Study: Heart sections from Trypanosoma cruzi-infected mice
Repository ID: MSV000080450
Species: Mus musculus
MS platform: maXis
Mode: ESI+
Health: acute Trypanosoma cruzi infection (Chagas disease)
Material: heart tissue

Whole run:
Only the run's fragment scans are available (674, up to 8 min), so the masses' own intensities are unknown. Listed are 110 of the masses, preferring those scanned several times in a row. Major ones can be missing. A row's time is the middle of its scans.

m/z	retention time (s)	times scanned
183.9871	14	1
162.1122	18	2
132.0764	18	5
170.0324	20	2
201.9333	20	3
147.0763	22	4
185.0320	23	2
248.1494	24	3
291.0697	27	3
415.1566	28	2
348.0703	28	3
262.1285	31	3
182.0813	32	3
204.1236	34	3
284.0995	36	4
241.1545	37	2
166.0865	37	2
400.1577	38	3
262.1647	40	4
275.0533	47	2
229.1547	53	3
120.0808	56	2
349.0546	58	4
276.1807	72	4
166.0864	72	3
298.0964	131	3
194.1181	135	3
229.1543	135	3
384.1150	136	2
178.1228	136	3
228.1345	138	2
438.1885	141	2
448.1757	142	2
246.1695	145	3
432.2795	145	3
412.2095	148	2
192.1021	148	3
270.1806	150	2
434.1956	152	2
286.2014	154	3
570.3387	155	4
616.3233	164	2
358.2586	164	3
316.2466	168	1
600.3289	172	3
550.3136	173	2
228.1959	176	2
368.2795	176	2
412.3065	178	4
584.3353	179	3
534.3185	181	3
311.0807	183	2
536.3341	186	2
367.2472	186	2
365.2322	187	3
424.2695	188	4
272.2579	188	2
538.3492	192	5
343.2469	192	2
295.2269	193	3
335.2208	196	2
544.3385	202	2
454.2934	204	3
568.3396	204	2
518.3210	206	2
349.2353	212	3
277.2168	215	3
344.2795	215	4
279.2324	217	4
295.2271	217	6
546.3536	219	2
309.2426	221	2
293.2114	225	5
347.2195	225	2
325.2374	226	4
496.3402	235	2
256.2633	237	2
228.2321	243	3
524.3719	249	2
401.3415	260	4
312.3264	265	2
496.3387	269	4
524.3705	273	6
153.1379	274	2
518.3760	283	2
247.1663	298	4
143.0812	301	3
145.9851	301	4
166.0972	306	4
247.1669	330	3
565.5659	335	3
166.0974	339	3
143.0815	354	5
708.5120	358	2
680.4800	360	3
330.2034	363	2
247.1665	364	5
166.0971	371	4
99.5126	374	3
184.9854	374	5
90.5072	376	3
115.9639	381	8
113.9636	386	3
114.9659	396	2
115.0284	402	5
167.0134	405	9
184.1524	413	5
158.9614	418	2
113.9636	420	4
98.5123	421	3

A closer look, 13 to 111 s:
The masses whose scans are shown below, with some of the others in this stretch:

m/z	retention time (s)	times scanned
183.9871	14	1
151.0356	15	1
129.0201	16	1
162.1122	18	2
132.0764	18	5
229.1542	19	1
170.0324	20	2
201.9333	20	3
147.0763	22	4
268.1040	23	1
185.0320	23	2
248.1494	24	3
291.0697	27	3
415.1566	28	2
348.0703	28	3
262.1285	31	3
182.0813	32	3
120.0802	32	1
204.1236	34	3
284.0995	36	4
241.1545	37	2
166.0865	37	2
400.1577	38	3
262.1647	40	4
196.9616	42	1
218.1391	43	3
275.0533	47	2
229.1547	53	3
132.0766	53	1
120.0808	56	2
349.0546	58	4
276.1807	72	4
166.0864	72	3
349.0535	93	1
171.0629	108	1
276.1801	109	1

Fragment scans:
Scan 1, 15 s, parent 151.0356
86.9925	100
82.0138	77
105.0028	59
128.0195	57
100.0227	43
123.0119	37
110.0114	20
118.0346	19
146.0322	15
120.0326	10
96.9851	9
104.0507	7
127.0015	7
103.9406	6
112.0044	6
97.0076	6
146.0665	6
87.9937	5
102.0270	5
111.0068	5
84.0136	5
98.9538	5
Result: Likely magnesium adduct ion: MgC5H7N2O2+.

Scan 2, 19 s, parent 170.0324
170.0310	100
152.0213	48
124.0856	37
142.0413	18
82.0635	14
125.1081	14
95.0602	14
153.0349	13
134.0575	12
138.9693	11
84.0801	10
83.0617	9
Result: Composition C4H9KN3O2+; not identified further. This ion alone may not settle the call.

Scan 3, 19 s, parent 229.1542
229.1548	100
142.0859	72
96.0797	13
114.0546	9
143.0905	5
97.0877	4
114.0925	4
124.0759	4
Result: Tentatively Tmap, CC(C(=O)N1CCCC1C(=O)[O-])[N+](C)(C)C (C11H21N2O3, [M]+).
Chance of each structure:
  Tmap, CC(C(=O)N1CCCC1C(=O)[O-])[N+](C)(C)C as [M]+ (0.69)
  C[N+](C)(C)CCC(=O)N1CCCC1C(=O)O as [M]+ (in silico) (0.03)
  other (0.28)
Peak assignments:
  m/z 229.1548 C11H21N2O3+ precursor
  m/z 142.0859 C7H12NO2+ loss of C4H9NO
  m/z 124.0759 C7H10NO+ loss of C4H11NO2
  m/z 114.0925 C6H12NO+ loss of C5H9NO2
  m/z 114.0546 C5H8NO2+ loss of C6H13NO
  m/z 96.0797 C6H10N+ loss of C5H11NO3

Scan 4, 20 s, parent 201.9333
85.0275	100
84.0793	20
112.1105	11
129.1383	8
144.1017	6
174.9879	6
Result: No formula scored well. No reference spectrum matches.

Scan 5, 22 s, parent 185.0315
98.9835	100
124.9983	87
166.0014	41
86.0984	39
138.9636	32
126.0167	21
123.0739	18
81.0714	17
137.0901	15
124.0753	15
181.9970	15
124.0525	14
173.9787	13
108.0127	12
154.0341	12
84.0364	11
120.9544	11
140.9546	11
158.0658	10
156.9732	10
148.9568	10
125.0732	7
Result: Composition C5H10KN2O3+; not identified further. This ion alone may not settle the call.

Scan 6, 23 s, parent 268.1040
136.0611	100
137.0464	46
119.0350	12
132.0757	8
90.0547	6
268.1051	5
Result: Likely Adenosine, Nc1ncnc2c1ncn2C1OC(CO)C(O)C1O (C10H13N5O4, [M+H]+). Likely class: Purine nucleosides.
Chance of each structure for C10H13N5O4 [M+H]+:
  Adenosine, Nc1ncnc2c1ncn2C1OC(CO)C(O)C1O (0.83)
  other (0.17)
Peak assignments:
  m/z 268.1051 C10H14N5O4+ precursor
  m/z 137.0464 C5H5N4O+ loss of C5H9NO3
  m/z 136.0611 C5H6N5+ protonated adenine
  m/z 132.0757 C4H10N3O2+ loss of C6H4N2O2
  m/z 90.0547 C3H8NO2+ loss of C7H6N4O2

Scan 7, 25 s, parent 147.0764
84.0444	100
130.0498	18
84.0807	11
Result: Level 2: Glutamine | C5H10N2O3 | [M+H]+ | N=C(O)CCC(N)C(=O)O. Class: Organic acids and derivatives / Carboxylic acids and derivatives.
Peak assignments:
  m/z 130.0498 C5H8NO3+ loss of NH3
  m/z 84.0444 C4H6NO+ loss of CH5NO2

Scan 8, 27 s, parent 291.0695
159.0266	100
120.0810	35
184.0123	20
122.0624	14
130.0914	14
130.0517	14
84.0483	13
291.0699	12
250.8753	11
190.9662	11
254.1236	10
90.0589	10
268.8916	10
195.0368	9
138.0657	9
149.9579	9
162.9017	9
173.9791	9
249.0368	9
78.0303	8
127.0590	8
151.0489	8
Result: Tentatively Inosine, O=c1nc[nH]c2c1ncn2C1OC(CO)C(O)C1O (C10H12N4O5, [M+Na]+). Likely class: Purine nucleosides. This scan alone may not settle the call.
Chance of each structure for C10H12N4O5 [M+Na]+:
  Inosine, O=c1nc[nH]c2c1ncn2C1OC(CO)C(O)C1O (0.68)
  Allopurinol riboside, OCC1OC(n2ncc3c(O)ncnc32)C(O)C1O (0.04)
  other (0.28)
Peak assignments:
  m/z 291.0699 C10H12N4NaO5+ precursor
  m/z 195.0368 C6H8N2NaO4+ loss of C4H4N2O
  m/z 138.0657 C6H8N3O+ loss of C4H4NNaO4
  m/z 120.0810 C8H10N+ loss of C2H2N3NaO5

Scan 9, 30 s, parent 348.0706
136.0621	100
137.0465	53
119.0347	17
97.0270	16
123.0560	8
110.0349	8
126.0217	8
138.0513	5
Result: Tentatively adenosine 5'-monophosphate, Nc1ncnc2c1ncn2C1OC(COP(=O)(O)O)C(O)C1O (C10H14N5O7P, [M+H]+). Likely class: Purine nucleotides.
Chance of each structure for C10H14N5O7P [M+H]+:
  adenosine 5'-monophosphate, Nc1ncnc2c1ncn2C1OC(COP(=O)(O)O)C(O)C1O (0.52)
  3'-AMP, Nc1ncnc2c1ncn2C1OC(CO)C(OP(=O)(O)O)C1O (0.06)
  2'-Adenylic acid, Nc1ncnc2c1ncn2C1OC(CO)C(O)C1OP(=O)(O)O (0.05)
  other (0.37)

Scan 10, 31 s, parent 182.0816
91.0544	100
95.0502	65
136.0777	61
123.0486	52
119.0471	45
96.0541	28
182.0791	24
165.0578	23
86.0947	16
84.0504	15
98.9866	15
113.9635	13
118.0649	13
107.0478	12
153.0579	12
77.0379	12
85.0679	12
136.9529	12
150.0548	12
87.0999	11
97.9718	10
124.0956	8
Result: Composition C9H12NO3+; not identified further. This scan alone may not settle the call.

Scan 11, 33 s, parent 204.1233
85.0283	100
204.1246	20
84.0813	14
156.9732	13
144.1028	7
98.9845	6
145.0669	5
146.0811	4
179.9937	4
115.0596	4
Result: Composition C9H18NO4+; not identified further. This scan alone may not settle the call.
Peak assignments:
  m/z 204.1246 C9H18NO4+ precursor
  m/z 146.0811 C6H12NO3+ loss of C3H6O
  m/z 144.1028 C7H14NO2+ loss of C2H4O2
  m/z 85.0283 C4H5O2+ loss of C5H13NO2
  m/z 84.0813 C5H10N+ loss of C4H8O4

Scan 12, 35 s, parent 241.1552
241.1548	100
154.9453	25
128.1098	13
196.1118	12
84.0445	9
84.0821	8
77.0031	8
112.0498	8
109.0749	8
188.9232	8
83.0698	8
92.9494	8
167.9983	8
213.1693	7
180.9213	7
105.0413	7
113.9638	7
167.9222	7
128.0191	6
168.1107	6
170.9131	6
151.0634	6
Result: Best ion formula, uncertain: C12H21N2O3+. This scan alone may not settle the call.

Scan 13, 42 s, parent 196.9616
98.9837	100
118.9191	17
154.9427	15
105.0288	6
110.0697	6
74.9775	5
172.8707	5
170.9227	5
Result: Reads as inorganic or metal-containing ion. This scan alone may not settle the call.

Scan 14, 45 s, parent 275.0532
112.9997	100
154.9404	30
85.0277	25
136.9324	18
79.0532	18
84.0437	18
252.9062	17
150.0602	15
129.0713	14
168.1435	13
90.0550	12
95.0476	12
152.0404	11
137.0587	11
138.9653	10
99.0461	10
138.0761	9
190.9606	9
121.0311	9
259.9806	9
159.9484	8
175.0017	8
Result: Best ion formula, uncertain: C7H16O9P+. This scan alone may not settle the call.

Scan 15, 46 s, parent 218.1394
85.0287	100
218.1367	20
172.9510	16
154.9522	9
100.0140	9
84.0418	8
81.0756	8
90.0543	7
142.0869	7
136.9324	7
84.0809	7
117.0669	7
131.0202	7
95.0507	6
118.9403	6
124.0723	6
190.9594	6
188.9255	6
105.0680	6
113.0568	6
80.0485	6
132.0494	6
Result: Best ion formula, uncertain: C10H20NO4+.
Peak assignments:
  m/z 218.1367 C10H20NO4+ precursor
  m/z 142.0869 C7H12NO2+ loss of C3H8O2
  m/z 105.0680 C8H9+
  m/z 95.0507 C6H7O+
  m/z 90.0543 C3H8NO2+ loss of C7H12O2
  m/z 85.0287 C4H5O2+ loss of C6H15NO2
  m/z 84.0809 C5H10N+ loss of C5H10O4
  m/z 80.0485 C5H6N+

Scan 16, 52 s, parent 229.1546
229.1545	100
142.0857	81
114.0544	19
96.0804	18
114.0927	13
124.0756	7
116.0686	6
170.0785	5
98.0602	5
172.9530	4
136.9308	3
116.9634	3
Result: Tentatively Tmap, CC(C(=O)N1CCCC1C(=O)[O-])[N+](C)(C)C (C11H21N2O3, [M]+).
Chance of each structure:
  Tmap, CC(C(=O)N1CCCC1C(=O)[O-])[N+](C)(C)C as [M]+ (0.66)
  C[N+](C)(C)CCC(=O)N1CCCC1C(=O)O as [M]+ (in silico) (0.03)
  other (0.31)
Peak assignments:
  m/z 229.1545 C11H21N2O3+ precursor
  m/z 142.0857 C7H12NO2+ loss of C4H9NO
  m/z 124.0756 C7H10NO+ loss of C4H11NO2
  m/z 116.0686 C5H10NO2+ loss of C6H11NO
  m/z 114.0927 C6H12NO+ loss of C5H9NO2
  m/z 114.0544 C5H8NO2+ loss of C6H13NO
  m/z 98.0602 C5H8NO+ loss of C6H13NO2
  m/z 96.0804 C6H10N+ loss of C5H11NO3

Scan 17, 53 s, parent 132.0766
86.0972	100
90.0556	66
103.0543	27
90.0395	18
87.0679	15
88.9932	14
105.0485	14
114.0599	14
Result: Composition C4H10N3O2+; not identified further. This scan alone may not settle the call. Some main peaks are unassigned, so the spectrum may be mixed.

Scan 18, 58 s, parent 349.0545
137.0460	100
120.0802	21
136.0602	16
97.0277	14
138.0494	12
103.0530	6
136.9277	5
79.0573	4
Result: Tentatively Inosine-5'-monophosphate, O=c1nc[nH]c2c1ncn2C1OC(COP(=O)(O)O)C(O)C1O (C10H13N4O8P, [M+H]+). Likely class: Purine nucleotides.
Chance of each structure for C10H13N4O8P [M+H]+:
  Inosine-5'-monophosphate, O=c1nc[nH]c2c1ncn2C1OC(COP(=O)(O)O)C(O)C1O (0.62)
  other (0.38)
Peak assignments:
  m/z 136.0602 C4H10NO4+
  m/z 120.0802 C8H10N+
  m/z 103.0530 C8H7+
  m/z 97.0277 C5H5O2+

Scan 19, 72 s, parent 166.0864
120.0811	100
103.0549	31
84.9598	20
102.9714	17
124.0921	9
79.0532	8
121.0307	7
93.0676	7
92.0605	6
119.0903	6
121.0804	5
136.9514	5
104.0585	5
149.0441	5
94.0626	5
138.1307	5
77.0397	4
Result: Likely Phenylalanine, NC(Cc1ccccc1)C(=O)O (C9H11NO2, [M+H]+). This scan alone may not settle the call.
Chance of each structure for C9H11NO2 [M+H]+:
  Phenylalanine, NC(Cc1ccccc1)C(=O)O (0.82)
  other (0.18)
Peak assignments:
  m/z 120.0811 C8H10N+ phenylalanine immonium
  m/z 103.0549 C8H7+ loss of CH5NO2
  m/z 79.0532 C6H7+ (piece *c1ccccc1)
  m/z 77.0397 C6H5+ phenyl

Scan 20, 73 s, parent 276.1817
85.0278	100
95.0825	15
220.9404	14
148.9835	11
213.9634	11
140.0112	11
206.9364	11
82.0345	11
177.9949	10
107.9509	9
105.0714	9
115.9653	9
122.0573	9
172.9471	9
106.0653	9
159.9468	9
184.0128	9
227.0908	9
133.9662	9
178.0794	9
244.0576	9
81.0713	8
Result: Best ion formula, uncertain: C13H26NO5+. This scan alone may not settle the call.
Peak assignments:
  m/z 106.0653 C7H8N+
  m/z 105.0714 C8H9+
  m/z 85.0278 C4H5O2+ loss of C9H21NO3
  m/z 81.0713 C6H9+ loss of C7H17NO5

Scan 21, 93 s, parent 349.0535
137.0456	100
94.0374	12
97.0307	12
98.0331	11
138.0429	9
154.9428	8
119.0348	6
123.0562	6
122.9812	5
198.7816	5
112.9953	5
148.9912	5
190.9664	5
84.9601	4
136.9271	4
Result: Tentatively Inosine-5'-monophosphate, O=c1nc[nH]c2c1ncn2C1OC(COP(=O)(O)O)C(O)C1O or a related isomer (C10H13N4O8P, [M+H]+). Likely class: Purine nucleotides.
Chance of each structure for C10H13N4O8P [M+H]+:
  Inosine-5'-monophosphate, O=c1nc[nH]c2c1ncn2C1OC(COP(=O)(O)O)C(O)C1O (0.26)
  O=P(O)(O)OCC1OC(n2cnc3nc(O)ncc32)C(O)C1O (0.08)
  inosine 3'-monophosphate, O=P(O)(O)OC1C(CO)OC(n2cnc3c(O)ncnc32)C1O (0.08)
  Inosine 2'-phosphate, O=c1nc[nH]c2c1ncn2C1OC(CO)C(O)C1OP(=O)(O)O (0.05)
  other (0.53)
Peak assignments:
  m/z 98.0331 C3H4N3O+

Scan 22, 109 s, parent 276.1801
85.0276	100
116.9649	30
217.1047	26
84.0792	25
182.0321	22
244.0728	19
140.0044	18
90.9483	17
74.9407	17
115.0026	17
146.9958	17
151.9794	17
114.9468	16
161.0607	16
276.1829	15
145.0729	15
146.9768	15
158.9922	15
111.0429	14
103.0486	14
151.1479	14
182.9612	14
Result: Best ion formula, uncertain: C13H26NO5+. This scan alone may not settle the call. Some main peaks are unassigned, so the spectrum may be mixed.

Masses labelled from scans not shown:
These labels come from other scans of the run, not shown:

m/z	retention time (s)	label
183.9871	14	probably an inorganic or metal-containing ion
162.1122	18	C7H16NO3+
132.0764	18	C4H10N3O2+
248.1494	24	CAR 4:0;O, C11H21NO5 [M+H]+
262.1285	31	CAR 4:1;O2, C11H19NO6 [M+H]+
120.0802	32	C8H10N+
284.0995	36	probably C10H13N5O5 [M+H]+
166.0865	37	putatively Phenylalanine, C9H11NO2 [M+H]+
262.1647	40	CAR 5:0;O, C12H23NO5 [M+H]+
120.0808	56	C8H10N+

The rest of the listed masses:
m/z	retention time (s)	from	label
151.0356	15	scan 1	probably a magnesium adduct ion
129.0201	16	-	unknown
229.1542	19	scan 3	tentatively Tmap, C11H21N2O3 [M]+
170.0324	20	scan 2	probably C4H9KN3O2+
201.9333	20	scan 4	unknown
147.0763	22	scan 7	putatively Glutamine, C5H10N2O3 [M+H]+
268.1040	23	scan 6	likely Adenosine, C10H13N5O4 [M+H]+
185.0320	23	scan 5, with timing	probably [M+K]+ of the molecule that gives 147.0763 (putatively Glutamine)
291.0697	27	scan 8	tentatively Inosine, C10H12N4O5 [M+Na]+
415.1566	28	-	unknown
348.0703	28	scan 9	tentatively adenosine 5'-monophosphate, C10H14N5O7P [M+H]+
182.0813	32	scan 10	probably C9H12NO3+
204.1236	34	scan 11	probably C9H18NO4+
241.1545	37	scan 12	tentatively C12H21N2O3+
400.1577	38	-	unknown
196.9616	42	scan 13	probably an inorganic or metal-containing ion
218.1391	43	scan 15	tentatively C10H20NO4+
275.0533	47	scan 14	tentatively C7H16O9P+
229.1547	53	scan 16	tentatively Tmap, C11H21N2O3 [M]+
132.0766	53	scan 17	probably C4H10N3O2+ (the spectrum may be mixed)
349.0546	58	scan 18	tentatively Inosine-5'-monophosphate, C10H13N4O8P [M+H]+
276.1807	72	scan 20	tentatively C13H26NO5+
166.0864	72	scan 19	likely Phenylalanine, C9H11NO2 [M+H]+
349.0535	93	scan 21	tentatively Inosine-5'-monophosphate or an isomer, C10H13N4O8P [M+H]+
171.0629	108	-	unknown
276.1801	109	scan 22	tentatively C13H26NO5+ (the spectrum may be mixed)

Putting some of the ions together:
- At 22 s, 2 masses probably come from one molecule, putatively Glutamine (C5H10N2O3): 147.0763 [M+H]+ and 185.0320 [M+K]+.